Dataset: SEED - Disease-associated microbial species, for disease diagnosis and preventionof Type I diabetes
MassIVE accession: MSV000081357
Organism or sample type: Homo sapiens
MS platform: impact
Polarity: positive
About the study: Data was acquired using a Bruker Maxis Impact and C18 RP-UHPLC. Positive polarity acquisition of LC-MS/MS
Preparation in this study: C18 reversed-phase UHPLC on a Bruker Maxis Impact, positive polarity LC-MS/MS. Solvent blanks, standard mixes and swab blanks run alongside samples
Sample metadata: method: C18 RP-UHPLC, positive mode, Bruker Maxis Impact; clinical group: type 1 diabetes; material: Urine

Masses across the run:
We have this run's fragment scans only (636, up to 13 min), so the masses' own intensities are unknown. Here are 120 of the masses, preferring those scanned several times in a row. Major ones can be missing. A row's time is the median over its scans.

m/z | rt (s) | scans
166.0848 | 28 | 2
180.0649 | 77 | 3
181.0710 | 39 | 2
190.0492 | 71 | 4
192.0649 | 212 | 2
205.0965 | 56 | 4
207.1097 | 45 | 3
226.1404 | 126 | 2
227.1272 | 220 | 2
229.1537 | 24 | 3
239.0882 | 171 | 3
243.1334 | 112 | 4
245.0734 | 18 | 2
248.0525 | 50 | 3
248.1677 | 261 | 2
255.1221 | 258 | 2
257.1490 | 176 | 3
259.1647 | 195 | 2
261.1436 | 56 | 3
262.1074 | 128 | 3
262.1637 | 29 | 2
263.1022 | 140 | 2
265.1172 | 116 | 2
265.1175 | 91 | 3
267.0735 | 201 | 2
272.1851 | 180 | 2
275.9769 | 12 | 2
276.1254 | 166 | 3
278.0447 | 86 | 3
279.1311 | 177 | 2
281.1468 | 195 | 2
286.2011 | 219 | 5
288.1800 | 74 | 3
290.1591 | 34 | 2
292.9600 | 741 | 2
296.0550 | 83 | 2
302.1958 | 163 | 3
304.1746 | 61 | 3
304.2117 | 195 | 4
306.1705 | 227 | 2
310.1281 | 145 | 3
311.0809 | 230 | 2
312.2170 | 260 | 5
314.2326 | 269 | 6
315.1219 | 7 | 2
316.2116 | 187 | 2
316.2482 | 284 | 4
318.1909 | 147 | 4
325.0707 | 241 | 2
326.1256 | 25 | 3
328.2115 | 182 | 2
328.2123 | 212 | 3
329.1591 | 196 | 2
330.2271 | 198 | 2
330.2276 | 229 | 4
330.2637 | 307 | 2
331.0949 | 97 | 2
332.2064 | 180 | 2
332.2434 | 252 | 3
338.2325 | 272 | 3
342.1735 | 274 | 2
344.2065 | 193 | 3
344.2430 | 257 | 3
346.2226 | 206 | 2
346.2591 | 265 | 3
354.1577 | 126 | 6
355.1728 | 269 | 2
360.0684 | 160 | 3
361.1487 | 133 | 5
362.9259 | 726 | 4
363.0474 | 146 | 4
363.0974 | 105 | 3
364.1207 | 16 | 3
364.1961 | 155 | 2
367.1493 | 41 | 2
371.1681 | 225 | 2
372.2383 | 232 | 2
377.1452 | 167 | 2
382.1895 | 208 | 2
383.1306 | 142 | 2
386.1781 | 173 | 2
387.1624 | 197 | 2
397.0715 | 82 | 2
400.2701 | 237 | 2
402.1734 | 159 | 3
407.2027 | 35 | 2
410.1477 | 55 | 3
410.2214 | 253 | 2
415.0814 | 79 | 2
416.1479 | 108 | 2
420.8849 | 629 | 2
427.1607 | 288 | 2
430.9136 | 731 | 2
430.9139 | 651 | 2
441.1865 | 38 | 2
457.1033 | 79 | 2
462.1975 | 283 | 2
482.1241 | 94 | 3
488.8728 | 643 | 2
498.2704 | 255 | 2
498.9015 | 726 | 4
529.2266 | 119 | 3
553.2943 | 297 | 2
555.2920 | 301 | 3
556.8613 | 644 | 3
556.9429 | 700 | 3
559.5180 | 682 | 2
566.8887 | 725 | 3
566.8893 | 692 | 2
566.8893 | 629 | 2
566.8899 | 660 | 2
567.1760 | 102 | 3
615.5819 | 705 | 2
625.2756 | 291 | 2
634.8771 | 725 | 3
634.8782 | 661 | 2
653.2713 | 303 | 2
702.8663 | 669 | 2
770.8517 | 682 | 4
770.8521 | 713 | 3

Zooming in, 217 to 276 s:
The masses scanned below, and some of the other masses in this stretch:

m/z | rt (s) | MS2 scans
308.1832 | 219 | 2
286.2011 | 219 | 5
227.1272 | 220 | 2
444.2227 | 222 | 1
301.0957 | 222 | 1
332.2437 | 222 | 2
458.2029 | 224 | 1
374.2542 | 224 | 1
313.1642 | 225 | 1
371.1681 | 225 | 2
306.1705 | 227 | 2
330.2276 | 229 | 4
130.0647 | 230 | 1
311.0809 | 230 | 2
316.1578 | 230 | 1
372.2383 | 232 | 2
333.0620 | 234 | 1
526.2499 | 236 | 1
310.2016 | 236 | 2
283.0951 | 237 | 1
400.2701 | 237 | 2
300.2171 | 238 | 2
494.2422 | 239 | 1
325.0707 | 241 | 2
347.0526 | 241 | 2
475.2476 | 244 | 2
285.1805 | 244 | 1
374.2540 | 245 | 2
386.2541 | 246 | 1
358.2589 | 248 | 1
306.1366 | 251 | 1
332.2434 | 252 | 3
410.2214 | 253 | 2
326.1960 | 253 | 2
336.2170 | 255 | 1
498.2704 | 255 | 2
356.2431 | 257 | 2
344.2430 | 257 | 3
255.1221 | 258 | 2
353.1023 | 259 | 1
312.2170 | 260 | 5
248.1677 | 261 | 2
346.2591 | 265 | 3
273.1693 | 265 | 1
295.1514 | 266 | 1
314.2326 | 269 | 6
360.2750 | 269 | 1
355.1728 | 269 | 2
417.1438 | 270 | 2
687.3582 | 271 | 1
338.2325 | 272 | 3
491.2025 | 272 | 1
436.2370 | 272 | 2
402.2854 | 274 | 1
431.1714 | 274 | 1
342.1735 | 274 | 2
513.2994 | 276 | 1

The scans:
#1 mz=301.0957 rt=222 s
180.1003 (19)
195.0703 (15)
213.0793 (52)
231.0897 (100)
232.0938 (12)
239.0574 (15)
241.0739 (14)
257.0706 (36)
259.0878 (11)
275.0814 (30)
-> Losses from the precursor: C2H4O2 to 241.0739. Formula candidates: C11H17N4O4S+, score 0.18.

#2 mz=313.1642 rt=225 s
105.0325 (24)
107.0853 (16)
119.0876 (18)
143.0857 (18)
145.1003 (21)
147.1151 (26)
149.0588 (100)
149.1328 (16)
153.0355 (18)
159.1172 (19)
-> Tentatively 2-[2-[2-(2-methoxyethoxy)ethoxy]ethoxy]ethyl benzoate, COCCOCCOCCOCCOC(=O)c1ccccc1 (C16H24O6, [M+H]+). (p = 0.67). Class: Benzene and substituted derivatives.
Fragment ions:
  105.0325 C7H5O+
  107.0853 C8H11+
  143.0857 C11H11+
  145.1003 C11H13+
  149.0588 C9H9O2+
  149.1328 C11H17+
  159.1172 C12H15+
Candidates for C16H24O6 [M+H]+, with the chance of each:
  2-[2-[2-(2-methoxyethoxy)ethoxy]ethoxy]ethyl benzoate, COCCOCCOCCOCCOC(=O)c1ccccc1: 67%
  something else: 33%

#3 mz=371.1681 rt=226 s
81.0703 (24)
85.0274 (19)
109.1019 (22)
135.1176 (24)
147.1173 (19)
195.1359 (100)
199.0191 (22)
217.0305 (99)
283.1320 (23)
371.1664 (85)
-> Likely formula C16H28O8 ([M+Na]+, ion C16H28NaO8+). (p = 0.93).
Fragment ions:
  81.0703 C6H9+
  85.0274 C4H5O2+
  109.1019 C8H13+
  135.1176 C10H15+
  147.1173 C11H15+
  195.1359 C10H20NaO2+
  217.0305 C6H10NaO7+
  371.1664 C16H28NaO8+ precursor

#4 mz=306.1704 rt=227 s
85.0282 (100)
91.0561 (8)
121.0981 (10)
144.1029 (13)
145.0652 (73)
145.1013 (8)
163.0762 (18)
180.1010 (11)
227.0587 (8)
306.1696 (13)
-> Ion formula C17H24NO4+; adduct and structure open. (p = 1.00).
Fragment ions:
  85.0282 C4H5O2+
  145.0652 C10H9O+
  145.1013 C11H13+
  163.0762 C10H11O2+
  180.1010 C10H14NO2+
  306.1696 C17H24NO4+ precursor

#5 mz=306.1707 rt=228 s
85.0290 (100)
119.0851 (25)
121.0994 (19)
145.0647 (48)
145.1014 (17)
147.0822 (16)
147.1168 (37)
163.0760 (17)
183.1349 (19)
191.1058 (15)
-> Likely formula C17H25NO5 ([M+H-H2O]+, ion C17H24NO4+). This scan alone may not settle the call. (p = 0.71).
Fragment ions:
  85.0290 C4H5O2+
  119.0851 C9H11+
  145.0647 C10H9O+
  145.1014 C11H13+
  147.1168 C11H15+
  163.0760 C10H11O2+
  191.1058 C12H15O2+
Candidates for C17H25NO5 [M+H-H2O]+, with the chance of each:
  CC(C)(O)c1ccc(C(=O)OC(CC(=O)[O-])C[N+](C)(C)C)cc1 (in silico): 14%
  something else: 86%

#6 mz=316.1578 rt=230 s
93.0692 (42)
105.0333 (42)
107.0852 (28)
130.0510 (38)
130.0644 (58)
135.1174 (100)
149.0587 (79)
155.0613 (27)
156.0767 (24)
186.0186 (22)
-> Small ions: 135.1174 C10H15+, 130.0644 C9H8N+, 107.0852 C8H11+, 93.0692 C7H9+. Often a marker: 130.0644 (indole methylene); isomers are possible.

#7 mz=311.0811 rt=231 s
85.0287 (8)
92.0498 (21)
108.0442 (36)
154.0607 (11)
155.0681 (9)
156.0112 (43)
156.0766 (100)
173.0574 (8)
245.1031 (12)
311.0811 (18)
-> Level 2: Sulfadimethoxine | C12H14N4O4S | [M+H]+ | COc1cc(NS(=O)(=O)c2ccc(N)cc2)nc(OC)n1 Could also be Sulfadoxine (COc1ncnc(NS(=O)(=O)c2ccc(N)cc2)c1OC). Class: Benzene and substituted derivatives.
Fragment ions:
  92.0498 C6H6N+
  108.0442 C6H6NO+
  154.0607 C6H8N3O2+
  156.0112 C6H6NO2S+
  156.0766 C6H10N3O2+
  245.1031 C12H13N4O2+ loss of H2O2S
  311.0811 C12H15N4O4S+ precursor

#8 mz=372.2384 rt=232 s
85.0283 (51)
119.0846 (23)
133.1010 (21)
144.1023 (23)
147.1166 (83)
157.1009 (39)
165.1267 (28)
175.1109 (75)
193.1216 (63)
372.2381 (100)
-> Fragments are those of a acylcarnitine. Mass fits CAR 12:2;O2, C19H33NO6, as [M+H]+.
Fragment ions:
  85.0283 C4H5O2+
  119.0846 C9H11+
  133.1010 C10H13+
  144.1023 C7H14NO2+
  147.1166 C11H15+
  157.1009 C12H13+
  165.1267 C11H17O+
  175.1109 C12H15O+
  193.1216 C12H17O2+
  372.2381 C19H34NO6+ precursor

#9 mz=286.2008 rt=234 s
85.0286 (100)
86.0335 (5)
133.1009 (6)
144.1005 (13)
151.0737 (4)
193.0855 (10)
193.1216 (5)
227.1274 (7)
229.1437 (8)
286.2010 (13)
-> Fragments are those of a acylcarnitine. Mass fits CAR 8:1, C15H27NO4, as [M+H]+.
Fragment ions:
  85.0286 C4H5O2+
  133.1009 C10H13+
  144.1005 C7H14NO2+
  193.1216 C12H17O2+
  227.1274 C12H19O4+ loss of C3H9N
  229.1437 C12H21O4+ loss of C3H7N
  286.2010 C15H28NO4+ precursor

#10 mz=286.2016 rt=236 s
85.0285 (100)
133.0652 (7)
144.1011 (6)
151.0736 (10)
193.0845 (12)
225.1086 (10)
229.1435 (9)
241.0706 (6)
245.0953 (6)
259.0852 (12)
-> [M+H]+ of CAR 8:1, C15H27NO4 (rule-based lipid annotation).
Fragment ions:
  85.0285 C4H5O2+
  133.0652 C9H9O+
  144.1011 C7H14NO2+
  229.1435 C12H21O4+ loss of C3H7N

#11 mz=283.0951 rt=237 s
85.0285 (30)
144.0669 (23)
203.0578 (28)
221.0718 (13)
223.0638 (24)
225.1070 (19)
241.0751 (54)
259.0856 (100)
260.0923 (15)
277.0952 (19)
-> Small ions: 85.0285 C4H5O2+.

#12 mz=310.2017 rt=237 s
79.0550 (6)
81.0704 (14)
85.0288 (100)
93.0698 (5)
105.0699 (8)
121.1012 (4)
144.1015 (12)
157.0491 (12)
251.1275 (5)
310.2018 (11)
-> CAR 10:3, C17H27NO4, [M+H]+; acylcarnitine by its class-specific fragments.
Fragment ions:
  79.0550 C6H7+
  81.0704 C6H9+
  85.0288 C4H5O2+
  93.0698 C7H9+
  105.0699 C8H9+
  121.1012 C9H13+
  144.1015 C7H14NO2+
  157.0491 C7H9O4+
  251.1275 C14H19O4+ loss of C3H9N
  310.2018 C17H28NO4+ precursor

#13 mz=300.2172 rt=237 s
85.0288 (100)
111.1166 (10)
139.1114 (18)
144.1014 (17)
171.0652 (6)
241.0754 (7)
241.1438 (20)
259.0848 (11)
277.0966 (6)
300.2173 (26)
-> Lipid: CAR 9:1 (C16H29NO4, [M+H]+).
Fragment ions:
  85.0288 C4H5O2+
  111.1166 C8H15+
  139.1114 C9H15O+
  144.1014 C7H14NO2+
  171.0652 C8H11O4+
  241.1438 C13H21O4+ loss of C3H9N
  300.2173 C16H30NO4+ precursor

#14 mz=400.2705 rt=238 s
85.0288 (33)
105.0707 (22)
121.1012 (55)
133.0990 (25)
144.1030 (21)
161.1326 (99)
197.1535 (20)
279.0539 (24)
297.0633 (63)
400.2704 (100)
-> Ion formula C21H38NO6+; adduct and structure open. (p = 0.98).
Fragment ions:
  85.0288 C4H5O2+
  105.0707 C8H9+
  121.1012 C9H13+
  161.1326 C12H17+
  197.1535 C12H21O2+
  400.2704 C21H38NO6+ precursor

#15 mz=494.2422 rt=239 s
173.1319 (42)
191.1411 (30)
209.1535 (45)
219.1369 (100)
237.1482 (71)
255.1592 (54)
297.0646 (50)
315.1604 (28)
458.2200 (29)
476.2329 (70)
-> Losses from the precursor: H2O to 476.2329, 2 H2O to 458.2200. Small ions: 173.1319 C13H17+. Formula candidates: C31H32N3O3+, score 0.49.

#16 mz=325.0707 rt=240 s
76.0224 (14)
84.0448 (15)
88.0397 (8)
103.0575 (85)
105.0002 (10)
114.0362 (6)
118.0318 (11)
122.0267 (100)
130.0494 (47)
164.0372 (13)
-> Tentatively CSCCCCNC(=S)SCC(NC(C)=O)C(=O)O (C11H20N2O3S3, [M+H]+). (p = 0.64). Class: Carboxylic acids and derivatives.
Fragment ions:
  76.0224 C2H6NS+
  84.0448 C4H6NO+
  88.0397 C3H6NO2+
  103.0575 C5H11S+
  105.0002 C3H5O2S+
  114.0362 C5H8NS+
  118.0318 C4H8NOS+
  122.0267 C3H8NO2S+
  130.0494 C5H8NO3+
  164.0372 C5H10NO3S+
Candidates for C11H20N2O3S3 [M+H]+, with the chance of each:
  CSCCCCNC(=S)SCC(NC(C)=O)C(=O)O: 64%
  something else: 36%

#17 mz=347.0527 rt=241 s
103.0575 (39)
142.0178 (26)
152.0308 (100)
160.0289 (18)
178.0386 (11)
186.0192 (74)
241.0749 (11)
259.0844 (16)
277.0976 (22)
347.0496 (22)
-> Comes out with scan 16, and together they fit one molecule, C11H20N2O3S3, as [M+H]+ there and [M+Na]+ here. Tentatively CSCCCCNC(=S)SCC(NC(C)=O)C(=O)O (C11H20N2O3S3, [M+Na]+). (p = 0.58). Class: Carboxylic acids and derivatives. This ion alone may not settle the call.
Fragment ions:
  103.0575 C5H11S+
  152.0308 C5H7NNaO3+
  347.0496 C11H20N2NaO3S3+ precursor

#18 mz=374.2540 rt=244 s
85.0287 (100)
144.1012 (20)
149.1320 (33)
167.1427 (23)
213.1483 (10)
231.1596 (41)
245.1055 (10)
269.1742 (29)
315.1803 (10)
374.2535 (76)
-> CAR 12:1;O2, C19H35NO6, [M+H]+; acylcarnitine by its class-specific fragments. Only the carbons, unsaturation and extra oxygens of the chain are known.
Fragment ions:
  85.0287 C4H5O2+
  144.1012 C7H14NO2+
  149.1320 C11H17+
  167.1427 C11H19O+
  213.1483 C12H21O3+
  231.1596 C12H23O4+
  269.1742 C15H25O4+
  315.1803 C16H27O6+ loss of C3H9N
  374.2535 C19H36NO6+ precursor

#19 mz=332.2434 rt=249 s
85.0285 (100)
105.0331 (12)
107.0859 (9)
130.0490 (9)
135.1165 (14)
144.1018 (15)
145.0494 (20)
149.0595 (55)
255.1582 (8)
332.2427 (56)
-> Fragments are those of a acylcarnitine. Mass fits CAR 10:0;O, C17H33NO5, as [M+H]+.
Fragment ions:
  85.0285 C4H5O2+
  105.0331 C7H5O+
  107.0859 C8H11+
  130.0490 C5H8NO3+
  135.1165 C10H15+
  144.1018 C7H14NO2+
  145.0494 C6H9O4+
  149.0595 C9H9O2+
  255.1582 C14H23O4+
  332.2427 C17H34NO5+ precursor

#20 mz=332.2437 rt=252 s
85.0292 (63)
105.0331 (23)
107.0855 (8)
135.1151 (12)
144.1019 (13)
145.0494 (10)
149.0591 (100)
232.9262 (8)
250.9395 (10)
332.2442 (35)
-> [M+H]+ of CAR 10:0;O, C17H33NO5 (rule-based lipid annotation).
Fragment ions:
  85.0292 C4H5O2+
  105.0331 C7H5O+
  107.0855 C8H11+
  144.1019 C7H14NO2+
  145.0494 C6H9O4+
  149.0591 C9H9O2+
  332.2442 C17H34NO5+ precursor

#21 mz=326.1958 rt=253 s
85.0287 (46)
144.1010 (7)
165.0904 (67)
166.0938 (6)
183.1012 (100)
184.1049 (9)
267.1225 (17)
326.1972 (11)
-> Level 3: CAR 10:3;O | C17H27NO5 | [M+H]+.
Fragment ions:
  85.0287 C4H5O2+
  144.1010 C7H14NO2+
  165.0904 C10H13O2+
  183.1012 C10H15O3+
  267.1225 C14H19O5+ loss of C3H9N
  326.1972 C17H28NO5+ precursor

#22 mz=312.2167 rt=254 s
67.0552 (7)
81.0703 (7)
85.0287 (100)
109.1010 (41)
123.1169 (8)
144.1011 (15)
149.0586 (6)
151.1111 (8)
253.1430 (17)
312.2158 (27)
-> Lipid: CAR 10:2 (C17H29NO4, [M+H]+). The chain is known only by its carbons and double bonds.
Fragment ions:
  67.0552 C5H7+
  81.0703 C6H9+
  85.0287 C4H5O2+
  109.1010 C8H13+
  123.1169 C9H15+
  144.1011 C7H14NO2+
  149.0586 C9H9O2+
  151.1111 C10H15O+
  253.1430 C14H21O4+ loss of C3H9N
  312.2158 C17H30NO4+ precursor

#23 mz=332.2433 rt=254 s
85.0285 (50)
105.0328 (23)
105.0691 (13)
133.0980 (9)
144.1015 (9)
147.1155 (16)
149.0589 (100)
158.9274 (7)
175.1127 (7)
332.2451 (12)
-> acylcarnitine; CAR 10:0;O; C17H33NO5; [M+H]+.
Fragment ions:
  85.0285 C4H5O2+
  105.0328 C7H5O+
  105.0691 C8H9+
  144.1015 C7H14NO2+
  147.1155 C11H15+
  149.0589 C9H9O2+
  332.2451 C17H34NO5+ precursor

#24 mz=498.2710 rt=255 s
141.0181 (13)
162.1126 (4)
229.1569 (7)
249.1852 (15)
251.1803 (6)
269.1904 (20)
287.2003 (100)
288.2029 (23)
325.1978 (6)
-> Likely formula C25H36O9 ([M+NH4]+, ion C25H40NO9+). (p = 0.96).
Fragment ions:
  141.0181 C6H5O4+
  162.1126 C7H16NO3+
  229.1569 C16H21O+
  249.1852 C16H25O2+
  251.1803 C19H23+
  269.1904 C19H25O+
  287.2003 C19H27O2+
  325.1978 C18H29O5+
Candidates for C25H36O9 [M+NH4]+, with the chance of each:
  11-Oxo-androsterone glucuronide, CC12CC(=O)C3C(CCC4CC(OC5OC(C(=O)O)C(O)C(O)C5O)CCC43C)C1CCC2=O: 14%
  something else: 86%

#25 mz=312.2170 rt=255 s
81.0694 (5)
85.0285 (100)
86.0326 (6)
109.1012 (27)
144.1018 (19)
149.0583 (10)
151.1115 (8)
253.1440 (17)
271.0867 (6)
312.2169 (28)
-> CAR 10:2, C17H29NO4, [M+H]+; acylcarnitine by its class-specific fragments.
Fragment ions:
  81.0694 C6H9+
  85.0285 C4H5O2+
  109.1012 C8H13+
  144.1018 C7H14NO2+
  149.0583 C9H9O2+
  151.1115 C10H15O+
  253.1440 C14H21O4+ loss of C3H9N
  312.2169 C17H30NO4+ precursor

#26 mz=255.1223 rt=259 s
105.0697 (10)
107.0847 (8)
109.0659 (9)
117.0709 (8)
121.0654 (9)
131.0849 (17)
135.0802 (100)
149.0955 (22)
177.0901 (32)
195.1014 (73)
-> Likely formula C13H18O5 ([M+H]+, ion C13H19O5+). (p = 0.91).
Fragment ions:
  105.0697 C8H9+
  107.0847 C8H11+
  121.0654 C8H9O+
  131.0849 C10H11+
  135.0802 C9H11O+
  149.0955 C10H13O+
  177.0901 C11H13O2+ loss of C2H6O3
  195.1014 C11H15O3+ loss of C2H4O2
Candidates for C13H18O5 [M+H]+, with the chance of each:
  3,4-dimethyl-5-carboxyethyl-2-furanbutanoic acid, Cc1c(CCCC(=O)O)oc(CCC(=O)O)c1C: 26%
  4-methyl-5-carboxyethyl-2-furanpentanoic acid, Cc1cc(CCCCC(=O)O)oc1CCC(=O)O: 11%
  CC1CCC2CC(=O)OC3OC4CCC1C23OO4: 9%
  CC12CCC3CCCC4CC(=O)OC(O1)C34OO2: 5%
  CC12OCCC3(CCCC4CC(=O)OCC43O1)O2: 4%
  something else: 45%

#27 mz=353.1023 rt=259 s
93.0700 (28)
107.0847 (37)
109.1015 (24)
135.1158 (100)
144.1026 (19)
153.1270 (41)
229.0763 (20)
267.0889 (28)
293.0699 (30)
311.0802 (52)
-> Small ions: 144.1026 C7H14NO2+, 109.1015 C8H13+, 107.0847 C8H11+, 93.0700 C7H9+.

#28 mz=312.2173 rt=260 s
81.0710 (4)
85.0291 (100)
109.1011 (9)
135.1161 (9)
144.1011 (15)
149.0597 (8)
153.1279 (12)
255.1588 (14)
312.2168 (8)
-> Lipid: CAR 10:2 (C17H29NO4, [M+H]+).
Fragment ions:
  85.0291 C4H5O2+
  109.1011 C8H13+
  135.1161 C10H15+
  144.1011 C7H14NO2+
  149.0597 C9H9O2+
  153.1279 C10H17O+
  255.1588 C14H23O4+ loss of C3H7N
  312.2168 C17H30NO4+ precursor

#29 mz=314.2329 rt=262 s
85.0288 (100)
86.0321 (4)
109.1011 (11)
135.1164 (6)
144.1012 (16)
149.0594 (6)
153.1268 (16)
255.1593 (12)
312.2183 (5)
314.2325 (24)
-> Fragments are those of a acylcarnitine. Mass fits CAR 10:1, C17H31NO4, as [M+H]+.
Fragment ions:
  85.0288 C4H5O2+
  109.1011 C8H13+
  135.1164 C10H15+
  144.1012 C7H14NO2+
  149.0594 C9H9O2+
  153.1268 C10H17O+
  255.1593 C14H23O4+ loss of C3H9N
  314.2325 C17H32NO4+ precursor

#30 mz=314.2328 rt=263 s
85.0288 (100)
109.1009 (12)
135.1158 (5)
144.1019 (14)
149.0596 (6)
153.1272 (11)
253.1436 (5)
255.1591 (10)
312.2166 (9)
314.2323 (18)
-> CAR 10:1, C17H31NO4, [M+H]+; acylcarnitine by its class-specific fragments.
Fragment ions:
  85.0288 C4H5O2+
  109.1009 C8H13+
  135.1158 C10H15+
  144.1019 C7H14NO2+
  149.0596 C9H9O2+
  153.1272 C10H17O+
  255.1591 C14H23O4+ loss of C3H9N
  314.2323 C17H32NO4+ precursor

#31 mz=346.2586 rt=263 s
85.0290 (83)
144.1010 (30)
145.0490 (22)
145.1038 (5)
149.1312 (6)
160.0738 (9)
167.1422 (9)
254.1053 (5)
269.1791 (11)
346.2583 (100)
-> [M+H]+ of CAR 11:0;O, C18H35NO5 (rule-based lipid annotation).
Fragment ions:
  85.0290 C4H5O2+
  144.1010 C7H14NO2+
  145.0490 C6H9O4+
  149.1312 C11H17+
  167.1422 C11H19O+
  346.2583 C18H36NO5+ precursor

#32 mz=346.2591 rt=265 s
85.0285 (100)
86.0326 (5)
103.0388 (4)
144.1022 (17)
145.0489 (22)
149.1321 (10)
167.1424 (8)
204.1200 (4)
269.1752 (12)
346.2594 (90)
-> acylcarnitine; CAR 11:0;O; C18H35NO5; [M+H]+.
Fragment ions:
  85.0285 C4H5O2+
  103.0388 C4H7O3+
  144.1022 C7H14NO2+
  145.0489 C6H9O4+
  149.1321 C11H17+
  167.1424 C11H19O+
  269.1752 C15H25O4+
  346.2594 C18H36NO5+ precursor

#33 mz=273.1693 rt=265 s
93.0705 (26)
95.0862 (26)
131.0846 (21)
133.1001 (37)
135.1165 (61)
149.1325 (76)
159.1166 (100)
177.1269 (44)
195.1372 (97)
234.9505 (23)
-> A weak lead: FA 14:2;O3, C14H24O5, [M+H]+. (p = 0.57).
Fragment ions:
  93.0705 C7H9+
  95.0862 C7H11+
  131.0846 C10H11+
  133.1001 C10H13+
  135.1165 C10H15+
  149.1325 C11H17+
  159.1166 C12H15+
  177.1269 C12H17O+
  195.1372 C12H19O2+ loss of C2H6O3

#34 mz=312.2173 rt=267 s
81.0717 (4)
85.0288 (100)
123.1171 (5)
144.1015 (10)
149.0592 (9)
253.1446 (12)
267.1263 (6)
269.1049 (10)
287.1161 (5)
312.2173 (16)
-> Lipid: CAR 10:2 (C17H29NO4, [M+H]+). Double-bond position and branching are not determined.
Fragment ions:
  85.0288 C4H5O2+
  123.1171 C9H15+
  144.1015 C7H14NO2+
  149.0592 C9H9O2+
  253.1446 C14H21O4+ loss of C3H9N
  312.2173 C17H30NO4+ precursor

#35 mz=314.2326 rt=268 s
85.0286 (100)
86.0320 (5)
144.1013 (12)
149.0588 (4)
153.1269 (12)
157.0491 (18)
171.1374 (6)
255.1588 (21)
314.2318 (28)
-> acylcarnitine; CAR 10:1; C17H31NO4; [M+H]+.
Fragment ions:
  85.0286 C4H5O2+
  144.1013 C7H14NO2+
  149.0588 C9H9O2+
  153.1269 C10H17O+
  157.0491 C7H9O4+
  171.1374 C10H19O2+
  255.1588 C14H23O4+ loss of C3H9N
  314.2318 C17H32NO4+ precursor

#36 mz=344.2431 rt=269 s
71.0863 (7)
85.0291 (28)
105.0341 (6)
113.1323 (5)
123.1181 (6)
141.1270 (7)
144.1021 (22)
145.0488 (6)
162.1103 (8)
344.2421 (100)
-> [M+H]+ of CAR 11:1;O, C18H33NO5 (rule-based lipid annotation).
Fragment ions:
  71.0863 C5H11+
  85.0291 C4H5O2+
  105.0341 C7H5O+
  113.1323 C8H17+
  141.1270 C9H17O+
  144.1021 C7H14NO2+
  145.0488 C6H9O4+
  344.2421 C18H34NO5+ precursor

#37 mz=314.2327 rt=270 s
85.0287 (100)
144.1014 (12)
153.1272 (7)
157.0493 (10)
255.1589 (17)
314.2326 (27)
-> [M+H]+ of CAR 10:1, C17H31NO4 (rule-based lipid annotation).
Fragment ions:
  85.0287 C4H5O2+
  144.1014 C7H14NO2+
  153.1272 C10H17O+
  157.0493 C7H9O4+
  255.1589 C14H23O4+ loss of C3H9N
  314.2326 C17H32NO4+ precursor

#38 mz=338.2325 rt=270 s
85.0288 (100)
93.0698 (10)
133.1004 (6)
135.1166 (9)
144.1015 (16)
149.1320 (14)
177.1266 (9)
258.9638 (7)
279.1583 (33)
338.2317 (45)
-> Level 3: CAR 12:3 | C19H31NO4 | [M+H]+.
Fragment ions:
  85.0288 C4H5O2+
  93.0698 C7H9+
  133.1004 C10H13+
  135.1166 C10H15+
  144.1015 C7H14NO2+
  149.1320 C11H17+
  177.1266 C12H17O+
  279.1583 C16H23O4+ loss of C3H9N
  338.2317 C19H32NO4+ precursor

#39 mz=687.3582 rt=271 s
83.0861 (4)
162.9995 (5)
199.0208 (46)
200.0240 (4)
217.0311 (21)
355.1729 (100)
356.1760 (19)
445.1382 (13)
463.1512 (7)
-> Ion formula probably C32H56NaO14+. (p = 0.86). Class: Organooxygen compounds.
Fragment ions:
  83.0861 C6H11+
  162.9995 C6H4NaO4+
  199.0208 C6H8NaO6+
  217.0311 C6H10NaO7+

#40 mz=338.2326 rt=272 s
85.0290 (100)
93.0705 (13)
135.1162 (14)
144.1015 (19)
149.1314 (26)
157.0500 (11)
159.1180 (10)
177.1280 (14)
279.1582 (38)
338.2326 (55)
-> Level 3: CAR 12:3 | C19H31NO4 | [M+H]+.
Fragment ions:
  85.0290 C4H5O2+
  93.0705 C7H9+
  135.1162 C10H15+
  144.1015 C7H14NO2+
  149.1314 C11H17+
  157.0500 C7H9O4+
  177.1280 C12H17O+
  279.1582 C16H23O4+ loss of C3H9N
  338.2326 C19H32NO4+ precursor

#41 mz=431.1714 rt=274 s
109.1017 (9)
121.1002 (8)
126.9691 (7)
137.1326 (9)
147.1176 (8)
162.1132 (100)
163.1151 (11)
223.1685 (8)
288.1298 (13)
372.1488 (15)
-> Small ions: 147.1176 C11H15+, 137.1326 C10H17+, 109.1017 C8H13+.

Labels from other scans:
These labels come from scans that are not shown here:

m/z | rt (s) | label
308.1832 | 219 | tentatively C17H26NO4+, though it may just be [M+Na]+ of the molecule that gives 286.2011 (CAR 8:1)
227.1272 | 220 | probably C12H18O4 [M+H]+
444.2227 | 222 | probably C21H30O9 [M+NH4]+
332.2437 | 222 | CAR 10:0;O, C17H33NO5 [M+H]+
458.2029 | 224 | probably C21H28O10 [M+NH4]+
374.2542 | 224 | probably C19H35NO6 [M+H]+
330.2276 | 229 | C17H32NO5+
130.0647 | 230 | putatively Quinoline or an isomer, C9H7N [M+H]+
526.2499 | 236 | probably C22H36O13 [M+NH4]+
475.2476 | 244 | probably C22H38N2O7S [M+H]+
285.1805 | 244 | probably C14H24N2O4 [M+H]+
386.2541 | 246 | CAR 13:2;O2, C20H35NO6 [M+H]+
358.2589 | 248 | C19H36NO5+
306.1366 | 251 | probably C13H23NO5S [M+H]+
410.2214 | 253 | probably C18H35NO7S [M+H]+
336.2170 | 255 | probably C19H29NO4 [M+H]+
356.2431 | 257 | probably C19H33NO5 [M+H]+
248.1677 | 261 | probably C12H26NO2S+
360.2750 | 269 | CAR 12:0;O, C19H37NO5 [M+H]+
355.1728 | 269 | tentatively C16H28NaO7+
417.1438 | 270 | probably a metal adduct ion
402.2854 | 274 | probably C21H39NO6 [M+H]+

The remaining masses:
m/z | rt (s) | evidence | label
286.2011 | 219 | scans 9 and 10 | CAR 8:1, C15H27NO4 [M+H]+
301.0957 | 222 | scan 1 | not assigned
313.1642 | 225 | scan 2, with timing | tentatively 2-[2-[2-(2-methoxyethoxy)ethoxy]ethoxy]ethyl benzoate, C16H24O6 [M+H]+, usually a lab contaminant, though it may just be [M+H-2H2O]+ of the molecule that gives 371.1681 (C16H28O8)
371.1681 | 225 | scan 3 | probably C16H28O8 [M+Na]+
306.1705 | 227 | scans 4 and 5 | probably C17H25NO5 [M+H-H2O]+
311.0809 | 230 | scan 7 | putatively Sulfadimethoxine or an isomer, C12H14N4O4S [M+H]+, often an added standard
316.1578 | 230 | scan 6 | not assigned
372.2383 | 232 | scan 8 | CAR 12:2;O2, C19H33NO6 [M+H]+
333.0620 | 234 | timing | probably [M+Na]+ of the molecule that gives 311.0809 (putatively Sulfadimethoxine or an isomer), often an added standard
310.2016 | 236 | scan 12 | CAR 10:3, C17H27NO4 [M+H]+
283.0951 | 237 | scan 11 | not assigned
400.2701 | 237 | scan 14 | C21H38NO6+
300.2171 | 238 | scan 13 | CAR 9:1, C16H29NO4 [M+H]+
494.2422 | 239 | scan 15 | not assigned
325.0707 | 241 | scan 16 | tentatively CSCCCCNC(=S)SCC(NC(C)=O)C(=O)O, C11H20N2O3S3 [M+H]+
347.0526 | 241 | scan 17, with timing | probably [M+Na]+ of the molecule that gives 325.0707 (tentatively CSCCCCNC(=S)SCC(NC(C)=O)C(=O)O)
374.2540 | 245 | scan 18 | CAR 12:1;O2, C19H35NO6 [M+H]+
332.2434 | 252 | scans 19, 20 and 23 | CAR 10:0;O, C17H33NO5 [M+H]+
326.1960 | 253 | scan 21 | CAR 10:3;O, C17H27NO5 [M+H]+
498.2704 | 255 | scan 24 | probably C25H36O9 [M+NH4]+
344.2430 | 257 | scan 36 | CAR 11:1;O, C18H33NO5 [M+H]+
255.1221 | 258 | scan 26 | probably C13H18O5 [M+H]+
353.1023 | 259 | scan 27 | not assigned
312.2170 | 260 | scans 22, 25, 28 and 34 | CAR 10:2, C17H29NO4 [M+H]+
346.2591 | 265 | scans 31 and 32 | CAR 11:0;O, C18H35NO5 [M+H]+
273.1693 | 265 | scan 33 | tentatively FA 14:2;O3, C14H24O5 [M+H]+
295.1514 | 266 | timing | probably [M+Na]+ of the molecule that gives 273.1693 (tentatively FA 14:2;O3)
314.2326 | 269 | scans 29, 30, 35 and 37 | CAR 10:1, C17H31NO4 [M+H]+
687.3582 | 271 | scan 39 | tentatively C32H56NaO14+
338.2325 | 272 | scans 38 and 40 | CAR 12:3, C19H31NO4 [M+H]+
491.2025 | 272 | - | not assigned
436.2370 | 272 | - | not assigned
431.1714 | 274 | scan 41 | not assigned
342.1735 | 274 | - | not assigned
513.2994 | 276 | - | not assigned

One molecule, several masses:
- At 230 s, 2 masses probably come from one molecule, putatively Sulfadimethoxine or an isomer (C12H14N4O4S), often an added standard: 311.0809 [M+H]+ and 333.0620 [M+Na]+.
- At 241 s, 2 masses probably come from one molecule, tentatively CSCCCCNC(=S)SCC(NC(C)=O)C(=O)O (C11H20N2O3S3): 325.0707 [M+H]+ and 347.0526 [M+Na]+.
- At 265 s, 2 masses probably come from one molecule, tentatively FA 14:2;O3 (C14H24O5): 273.1693 [M+H]+ and 295.1514 [M+Na]+.